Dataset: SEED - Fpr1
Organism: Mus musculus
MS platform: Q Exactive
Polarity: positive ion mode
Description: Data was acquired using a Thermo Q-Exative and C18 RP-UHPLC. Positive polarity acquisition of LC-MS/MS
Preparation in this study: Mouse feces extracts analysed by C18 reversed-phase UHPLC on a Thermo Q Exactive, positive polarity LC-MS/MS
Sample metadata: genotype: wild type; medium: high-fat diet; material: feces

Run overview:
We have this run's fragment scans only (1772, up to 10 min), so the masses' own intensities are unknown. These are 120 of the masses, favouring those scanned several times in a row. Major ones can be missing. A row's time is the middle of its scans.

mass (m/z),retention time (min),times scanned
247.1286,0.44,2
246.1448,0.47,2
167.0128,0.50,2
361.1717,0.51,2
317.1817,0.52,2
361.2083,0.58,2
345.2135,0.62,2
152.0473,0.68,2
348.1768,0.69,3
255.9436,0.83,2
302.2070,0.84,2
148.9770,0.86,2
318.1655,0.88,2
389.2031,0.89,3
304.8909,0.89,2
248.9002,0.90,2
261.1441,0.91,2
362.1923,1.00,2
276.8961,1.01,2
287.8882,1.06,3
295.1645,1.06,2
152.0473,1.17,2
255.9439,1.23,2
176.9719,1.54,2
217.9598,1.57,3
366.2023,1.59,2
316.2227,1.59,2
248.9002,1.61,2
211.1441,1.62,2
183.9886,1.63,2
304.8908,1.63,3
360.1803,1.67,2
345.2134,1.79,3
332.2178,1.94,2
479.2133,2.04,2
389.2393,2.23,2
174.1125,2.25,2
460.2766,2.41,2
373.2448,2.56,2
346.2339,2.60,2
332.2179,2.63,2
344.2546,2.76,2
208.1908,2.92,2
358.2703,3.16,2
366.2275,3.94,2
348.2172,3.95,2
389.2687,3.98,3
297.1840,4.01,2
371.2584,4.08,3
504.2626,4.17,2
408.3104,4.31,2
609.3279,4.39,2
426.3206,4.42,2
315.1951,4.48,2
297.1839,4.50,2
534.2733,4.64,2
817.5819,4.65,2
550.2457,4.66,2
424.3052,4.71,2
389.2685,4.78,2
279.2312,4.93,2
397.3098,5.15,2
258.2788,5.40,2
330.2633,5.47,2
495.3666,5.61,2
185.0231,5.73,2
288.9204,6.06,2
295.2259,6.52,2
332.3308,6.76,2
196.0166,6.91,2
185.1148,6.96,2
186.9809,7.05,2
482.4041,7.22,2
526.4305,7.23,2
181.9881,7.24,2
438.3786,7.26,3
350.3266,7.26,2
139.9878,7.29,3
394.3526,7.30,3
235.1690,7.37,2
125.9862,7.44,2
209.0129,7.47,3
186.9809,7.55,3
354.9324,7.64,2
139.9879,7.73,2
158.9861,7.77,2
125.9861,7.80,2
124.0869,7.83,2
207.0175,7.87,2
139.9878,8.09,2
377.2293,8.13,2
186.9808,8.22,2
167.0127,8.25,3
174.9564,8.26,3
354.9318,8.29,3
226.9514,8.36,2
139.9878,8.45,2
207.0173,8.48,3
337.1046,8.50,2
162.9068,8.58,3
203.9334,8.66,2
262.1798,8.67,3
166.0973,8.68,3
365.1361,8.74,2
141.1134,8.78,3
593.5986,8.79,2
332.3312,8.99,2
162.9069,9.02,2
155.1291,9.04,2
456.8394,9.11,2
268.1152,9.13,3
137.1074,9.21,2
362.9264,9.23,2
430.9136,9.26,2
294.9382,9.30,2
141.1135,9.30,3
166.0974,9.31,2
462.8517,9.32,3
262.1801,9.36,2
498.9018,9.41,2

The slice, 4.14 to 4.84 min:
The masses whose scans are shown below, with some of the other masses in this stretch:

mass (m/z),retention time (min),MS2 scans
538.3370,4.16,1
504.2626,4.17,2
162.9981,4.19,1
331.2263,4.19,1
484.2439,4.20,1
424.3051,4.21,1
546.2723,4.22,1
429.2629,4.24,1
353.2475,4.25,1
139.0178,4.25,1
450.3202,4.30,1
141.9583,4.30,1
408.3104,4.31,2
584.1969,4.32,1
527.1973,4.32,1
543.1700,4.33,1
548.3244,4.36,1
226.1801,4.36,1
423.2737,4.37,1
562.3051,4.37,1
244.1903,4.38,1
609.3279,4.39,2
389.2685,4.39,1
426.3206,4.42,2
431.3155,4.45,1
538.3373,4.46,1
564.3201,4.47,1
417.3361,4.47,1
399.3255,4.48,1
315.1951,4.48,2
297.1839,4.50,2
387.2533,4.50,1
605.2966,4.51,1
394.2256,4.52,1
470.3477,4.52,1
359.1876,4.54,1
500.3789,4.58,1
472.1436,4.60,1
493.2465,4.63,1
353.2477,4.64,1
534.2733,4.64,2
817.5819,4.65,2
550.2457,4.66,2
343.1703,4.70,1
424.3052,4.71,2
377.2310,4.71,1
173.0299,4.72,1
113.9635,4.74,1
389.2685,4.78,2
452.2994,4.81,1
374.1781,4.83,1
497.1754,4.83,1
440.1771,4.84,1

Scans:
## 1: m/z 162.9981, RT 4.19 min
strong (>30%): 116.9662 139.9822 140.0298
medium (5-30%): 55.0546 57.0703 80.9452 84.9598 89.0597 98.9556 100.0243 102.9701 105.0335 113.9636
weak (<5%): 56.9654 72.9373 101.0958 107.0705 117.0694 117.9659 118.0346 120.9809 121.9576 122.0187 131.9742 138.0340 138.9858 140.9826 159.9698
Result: Likely inorganic or metal-containing ion.

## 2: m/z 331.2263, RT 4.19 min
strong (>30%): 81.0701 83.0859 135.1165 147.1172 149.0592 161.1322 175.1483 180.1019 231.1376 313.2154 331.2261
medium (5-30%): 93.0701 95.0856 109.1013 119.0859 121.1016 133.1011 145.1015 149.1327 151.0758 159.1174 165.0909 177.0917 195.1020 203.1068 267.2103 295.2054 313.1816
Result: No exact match. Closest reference: Androsterone, CC12CCC3C(CCC4CC(O)CCC43C)C1CCC2=O ([M+H-H2O]+ 273.2213), shifted by +58.0055 (+C2H2O2). That gives C21H31O3+. The scaffold is a hypothesis.

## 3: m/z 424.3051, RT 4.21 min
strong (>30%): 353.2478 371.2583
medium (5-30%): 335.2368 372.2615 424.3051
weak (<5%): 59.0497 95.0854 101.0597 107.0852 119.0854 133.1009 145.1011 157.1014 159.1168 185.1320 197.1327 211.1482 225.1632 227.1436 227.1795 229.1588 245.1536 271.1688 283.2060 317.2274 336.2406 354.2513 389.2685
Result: [M+NH4]+ of C24H38O5; probably 3-Dehydrocholic acid, CC(CCC(=O)O)C1CCC2C3C(O)CC4CC(=O)CCC4(C)C3CC(O)C12C or a near isomer.
Candidates for C24H38O5 [M+NH4]+, with the chance of each:
- 3-Dehydrocholic acid, CC(CCC(=O)O)C1CCC2C3C(O)CC4CC(=O)CCC4(C)C3CC(O)C12C: 39%
- something else: 61%

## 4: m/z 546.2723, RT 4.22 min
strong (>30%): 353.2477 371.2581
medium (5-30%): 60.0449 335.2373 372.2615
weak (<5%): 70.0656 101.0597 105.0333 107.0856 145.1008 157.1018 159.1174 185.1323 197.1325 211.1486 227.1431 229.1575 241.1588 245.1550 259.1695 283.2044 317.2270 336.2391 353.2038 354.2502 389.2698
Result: Tentative composition C26H44NO9S+.
Candidates for C26H40O9S [M+NH4]+, with the chance of each:
- CC(=O)OC1CC2C(C(OS(=O)(=O)O)CC3CC(=O)CCC32C)C2CCC(C(C)CCC(=O)O)C12C: 23%
- CC(=O)OC1CC2CC(=O)CCC2(C)C2CC(OS(=O)(=O)O)C3(C)C(C(C)CCC(=O)O)CCC3C12: 19%
- CC(=O)OC1CC2C(C(=O)CC3CC(OS(=O)(=O)O)CCC32C)C2CCC(C(C)CCC(=O)O)C12C: 4%
- something else: 54%

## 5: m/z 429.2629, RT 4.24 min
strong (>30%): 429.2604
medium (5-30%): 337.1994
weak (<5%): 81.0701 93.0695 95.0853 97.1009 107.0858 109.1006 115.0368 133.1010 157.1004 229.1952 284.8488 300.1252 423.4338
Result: Tentatively 3-Dehydrocholic acid, CC(CCC(=O)O)C1CCC2C3C(O)CC4CC(=O)CCC4(C)C3CC(O)C12C or a related isomer (C24H38O5, [M+Na]+). Another ion of the same compound would help confirm this.

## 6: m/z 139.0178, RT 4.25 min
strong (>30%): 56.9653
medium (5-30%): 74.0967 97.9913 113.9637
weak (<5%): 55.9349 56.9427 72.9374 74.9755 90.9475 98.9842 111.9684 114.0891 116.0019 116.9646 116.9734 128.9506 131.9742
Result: Likely inorganic or metal-containing ion.

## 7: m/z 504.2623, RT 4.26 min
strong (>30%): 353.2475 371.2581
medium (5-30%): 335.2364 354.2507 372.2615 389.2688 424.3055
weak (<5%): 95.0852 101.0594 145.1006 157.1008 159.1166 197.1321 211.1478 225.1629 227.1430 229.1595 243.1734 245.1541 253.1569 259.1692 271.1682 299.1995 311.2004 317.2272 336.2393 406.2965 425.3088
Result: Losses from the precursor: SO3 to 424.3055. Tentative composition C24H42NO8S+.

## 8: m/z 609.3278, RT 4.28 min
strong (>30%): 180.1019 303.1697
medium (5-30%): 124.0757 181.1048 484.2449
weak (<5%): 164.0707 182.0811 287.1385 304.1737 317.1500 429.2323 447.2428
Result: Likely formula C33H44N4O7 ([M+H]+, ion C33H45N4O7+).

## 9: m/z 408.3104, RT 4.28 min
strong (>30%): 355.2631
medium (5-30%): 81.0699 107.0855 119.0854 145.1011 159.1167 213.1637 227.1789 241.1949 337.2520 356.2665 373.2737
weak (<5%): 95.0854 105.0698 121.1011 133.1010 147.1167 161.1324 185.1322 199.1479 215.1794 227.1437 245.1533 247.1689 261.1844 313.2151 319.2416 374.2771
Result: Losses from the precursor: H2O + NH3 to 373.2737. Tentatively 7alpha-hydroxy-3-oxo-5beta-cholan-24-oate, CC(CCC(=O)O)C1CCC2C3C(O)CC4CC(=O)CCC4(C)C3CCC12C or a related isomer (C24H38O4, [M+NH4]+).

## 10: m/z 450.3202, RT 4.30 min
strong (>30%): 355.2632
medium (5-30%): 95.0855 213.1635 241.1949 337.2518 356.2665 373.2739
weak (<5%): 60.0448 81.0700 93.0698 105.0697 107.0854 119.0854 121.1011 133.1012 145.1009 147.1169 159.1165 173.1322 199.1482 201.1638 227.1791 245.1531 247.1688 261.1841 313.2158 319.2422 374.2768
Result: Peaks explained: 373.2739 C24H37O3+, 355.2632 C24H35O2+. Tentative composition C26H44NO5+.

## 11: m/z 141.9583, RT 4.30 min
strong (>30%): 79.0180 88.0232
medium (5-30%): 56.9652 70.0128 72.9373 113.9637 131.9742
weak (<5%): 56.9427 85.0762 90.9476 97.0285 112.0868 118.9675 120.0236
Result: Likely inorganic or metal-containing ion. A better scan would help confirm this.

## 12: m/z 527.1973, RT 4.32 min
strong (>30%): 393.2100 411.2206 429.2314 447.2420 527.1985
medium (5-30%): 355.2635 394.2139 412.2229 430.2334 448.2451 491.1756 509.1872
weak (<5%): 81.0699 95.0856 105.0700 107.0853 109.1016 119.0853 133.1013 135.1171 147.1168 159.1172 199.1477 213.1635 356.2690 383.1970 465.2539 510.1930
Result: Losses from the precursor: H2O to 509.1872, SO3 to 447.2420. Formula candidates: C25H36ClN2O6S+, score 0.12.

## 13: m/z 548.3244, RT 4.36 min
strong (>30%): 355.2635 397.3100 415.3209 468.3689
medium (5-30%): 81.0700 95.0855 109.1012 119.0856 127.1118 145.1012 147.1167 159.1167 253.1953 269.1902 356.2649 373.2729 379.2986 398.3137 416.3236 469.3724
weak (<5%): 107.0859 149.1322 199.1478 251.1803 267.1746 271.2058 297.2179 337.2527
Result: Losses from the precursor: SO3 to 468.3689. Peaks explained: 468.3689 C27H50NO5+, 373.2729 C24H37O3+, 355.2635 C24H35O2+, 145.1012 C11H13+, 109.1012 C8H13+, 81.0700 C6H9+. Tentative composition C27H50NO8S+.

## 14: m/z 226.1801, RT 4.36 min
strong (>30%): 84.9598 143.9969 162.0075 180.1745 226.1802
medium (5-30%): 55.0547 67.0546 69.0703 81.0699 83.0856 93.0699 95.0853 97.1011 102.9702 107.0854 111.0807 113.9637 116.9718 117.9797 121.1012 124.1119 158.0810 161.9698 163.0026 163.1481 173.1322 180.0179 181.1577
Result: Losses from the precursor: CH2O2 to 180.1745. Assigned ions: 180.1745 C12H22N+, 163.1481 C12H19+, 81.0699 C6H9+. Tentative composition C13H24NO2+.

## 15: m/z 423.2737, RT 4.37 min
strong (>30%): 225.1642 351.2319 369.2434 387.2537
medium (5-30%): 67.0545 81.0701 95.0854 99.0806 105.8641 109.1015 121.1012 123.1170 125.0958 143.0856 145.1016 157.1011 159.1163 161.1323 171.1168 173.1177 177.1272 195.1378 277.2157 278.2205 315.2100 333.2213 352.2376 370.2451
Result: Losses from the precursor: 2 H2O to 387.2537, 3 H2O to 369.2434, C6H10O4 to 277.2157. Tentative composition C24H39O6+. Another ion of the same compound would help confirm this.

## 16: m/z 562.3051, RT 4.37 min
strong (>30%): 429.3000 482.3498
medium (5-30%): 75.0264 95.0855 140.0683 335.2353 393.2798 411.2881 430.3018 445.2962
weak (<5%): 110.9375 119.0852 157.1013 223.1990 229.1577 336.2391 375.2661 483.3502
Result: Losses from the precursor: SO3 to 482.3498. The ion is C27H48NO9S+. A better scan would help confirm this.

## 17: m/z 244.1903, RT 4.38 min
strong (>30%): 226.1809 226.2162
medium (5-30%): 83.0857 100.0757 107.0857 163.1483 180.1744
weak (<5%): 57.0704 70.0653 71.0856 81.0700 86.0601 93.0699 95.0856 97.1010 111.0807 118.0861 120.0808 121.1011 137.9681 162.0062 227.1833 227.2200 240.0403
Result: Losses from the precursor: H2O to 226.1809, CH2O2 + H2O to 180.1744. Assigned ions: 226.1809 C13H24NO2+, 180.1744 C12H22N+, 100.0757 C5H10NO+. Likely formula C13H25NO3 ([M+H]+, ion C13H26NO3+).
Candidates for C13H25NO3 [M+H]+, with the chance of each:
- 13-amino-13-oxotridecanoic acid, NC(=O)CCCCCCCCCCCC(=O)O (in silico): 9%
- N-Undecanoylglycine, CCCCCCCCCCC(=O)NCC(=O)O: 5%
- something else: 86%

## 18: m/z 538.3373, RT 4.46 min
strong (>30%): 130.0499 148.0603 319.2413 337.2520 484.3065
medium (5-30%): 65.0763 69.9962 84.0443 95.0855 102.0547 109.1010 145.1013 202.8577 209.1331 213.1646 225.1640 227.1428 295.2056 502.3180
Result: [M+H]+ of C29H47NO8. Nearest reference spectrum Glu-CA, C1(O)CC2CC(O)CCC2(C)C2CC(O)C3(C)C(C(C)CCC(=O)NC(CCC(=O)O)C(=O)O)CCC3C12; the fit is partial, so an isomer is as likely.

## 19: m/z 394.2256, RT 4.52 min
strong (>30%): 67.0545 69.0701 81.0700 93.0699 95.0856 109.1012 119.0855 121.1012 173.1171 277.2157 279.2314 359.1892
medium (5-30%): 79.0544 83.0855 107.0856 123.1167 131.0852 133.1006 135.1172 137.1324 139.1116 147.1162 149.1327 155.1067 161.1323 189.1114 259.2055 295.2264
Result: Assigned product ions: 359.1892 C18H31O5S+, 109.1012 C8H13+, 95.0856 C7H11+, 93.0699 C7H9+, 81.0700 C6H9+, 67.0545 C5H7+. Likely formula C18H32O6S ([M+NH4]+, ion C18H36NO6S+).

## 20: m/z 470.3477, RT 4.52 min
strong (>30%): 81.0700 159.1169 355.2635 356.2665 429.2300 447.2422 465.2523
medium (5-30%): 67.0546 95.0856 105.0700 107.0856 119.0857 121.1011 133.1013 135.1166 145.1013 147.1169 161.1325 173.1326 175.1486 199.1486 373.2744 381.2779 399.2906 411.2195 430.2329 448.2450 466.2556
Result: Tentative composition C26H48NO6+.

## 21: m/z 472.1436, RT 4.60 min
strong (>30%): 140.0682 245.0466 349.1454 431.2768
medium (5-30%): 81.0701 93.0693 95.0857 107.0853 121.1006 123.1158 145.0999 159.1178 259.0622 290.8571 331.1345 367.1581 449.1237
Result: By mass alone: 121.1006 C9H13+, 107.0853 C8H11+, 95.0857 C7H11+, 93.0693 C7H9+, 81.0701 C6H9+.

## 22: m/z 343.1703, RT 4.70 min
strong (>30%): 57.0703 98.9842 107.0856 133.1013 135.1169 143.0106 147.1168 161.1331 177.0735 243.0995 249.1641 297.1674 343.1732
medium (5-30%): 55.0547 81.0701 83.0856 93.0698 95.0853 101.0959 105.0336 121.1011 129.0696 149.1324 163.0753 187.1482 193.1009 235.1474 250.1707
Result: By mass alone: 147.1168 C11H15+, 135.1169 C10H15+, 133.1013 C10H13+, 107.0856 C8H11+, 57.0703 C4H9+.

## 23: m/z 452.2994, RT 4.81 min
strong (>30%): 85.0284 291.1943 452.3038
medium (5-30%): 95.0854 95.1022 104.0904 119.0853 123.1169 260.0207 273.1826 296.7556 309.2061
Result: By mass alone: 123.1169 C9H15+, 119.0853 C9H11+, 95.0854 C7H11+, 85.0284 C4H5O2+. Formula candidates: C25H42NO6+, score 0.31.

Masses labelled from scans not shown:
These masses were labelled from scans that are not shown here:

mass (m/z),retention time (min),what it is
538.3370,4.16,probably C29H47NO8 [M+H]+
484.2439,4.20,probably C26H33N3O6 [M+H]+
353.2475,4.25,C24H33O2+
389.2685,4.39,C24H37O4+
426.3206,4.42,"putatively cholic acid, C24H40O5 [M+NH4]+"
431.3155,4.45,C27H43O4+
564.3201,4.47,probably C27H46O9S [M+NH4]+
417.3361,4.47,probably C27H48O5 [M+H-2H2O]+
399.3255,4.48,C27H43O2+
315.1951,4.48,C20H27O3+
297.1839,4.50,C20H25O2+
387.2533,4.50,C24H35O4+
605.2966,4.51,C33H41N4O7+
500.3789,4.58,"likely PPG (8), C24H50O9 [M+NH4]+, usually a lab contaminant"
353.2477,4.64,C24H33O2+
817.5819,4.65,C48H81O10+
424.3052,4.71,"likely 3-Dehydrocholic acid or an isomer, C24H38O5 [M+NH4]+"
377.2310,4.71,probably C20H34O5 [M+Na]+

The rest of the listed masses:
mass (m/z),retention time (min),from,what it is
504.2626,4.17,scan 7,tentatively C24H42NO8S+
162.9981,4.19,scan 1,probably an inorganic or metal-containing ion
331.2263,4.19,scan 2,C21H31O3+
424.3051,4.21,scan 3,"likely 3-Dehydrocholic acid or an isomer, C24H38O5 [M+NH4]+"
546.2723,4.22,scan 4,tentatively C26H44NO9S+
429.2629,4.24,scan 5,"tentatively 3-Dehydrocholic acid or an isomer, C24H38O5 [M+Na]+"
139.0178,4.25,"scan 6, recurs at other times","probably an inorganic or metal-containing ion (perhaps background, or a peak's tail)"
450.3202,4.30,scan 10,tentatively C26H44NO5+
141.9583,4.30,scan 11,probably an inorganic or metal-containing ion
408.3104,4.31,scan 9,"tentatively 7alpha-hydroxy-3-oxo-5beta-cholan-24-oate or an isomer, C24H38O4 [M+NH4]+"
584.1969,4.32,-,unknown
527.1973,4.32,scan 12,unknown
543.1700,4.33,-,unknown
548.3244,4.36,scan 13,tentatively C27H50NO8S+
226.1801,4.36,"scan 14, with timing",probably [M+H-H2O]+ of the molecule that gives 244.1903 (C13H25NO3)
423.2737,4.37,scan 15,tentatively C24H39O6+
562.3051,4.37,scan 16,probably C27H48NO9S+
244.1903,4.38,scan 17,probably C13H25NO3 [M+H]+
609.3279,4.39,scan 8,probably C33H44N4O7 [M+H]+
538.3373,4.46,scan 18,"tentatively Glu-CA or an isomer, C29H47NO8 [M+H]+"
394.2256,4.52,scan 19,probably C18H32O6S [M+NH4]+
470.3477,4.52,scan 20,tentatively C26H48NO6+
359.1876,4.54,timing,probably [M+H-H2O]+ of the molecule that gives 394.2256 (C18H32O6S)
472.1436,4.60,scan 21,unknown
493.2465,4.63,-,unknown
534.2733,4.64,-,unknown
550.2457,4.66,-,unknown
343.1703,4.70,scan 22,unknown
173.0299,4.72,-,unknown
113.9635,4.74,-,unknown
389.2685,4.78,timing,probably [M+H-H2O]+ of the molecule that gives 424.3052 (likely 3-Dehydrocholic acid or an isomer)
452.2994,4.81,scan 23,unknown
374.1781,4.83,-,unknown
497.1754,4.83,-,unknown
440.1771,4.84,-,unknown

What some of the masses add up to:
- At 4.38 min, 2 masses probably come from one molecule, C13H25NO3: 244.1903 [M+H]+ and 226.1801 [M+H-H2O]+.
- At 4.52 min, 2 masses probably come from one molecule, C18H32O6S: 394.2256 [M+NH4]+ and 359.1876 [M+H-H2O]+.
- At 4.71 min, 2 masses probably come from one molecule, likely 3-Dehydrocholic acid or an isomer (C24H38O5): 424.3052 [M+NH4]+ and 389.2685 [M+H-H2O]+.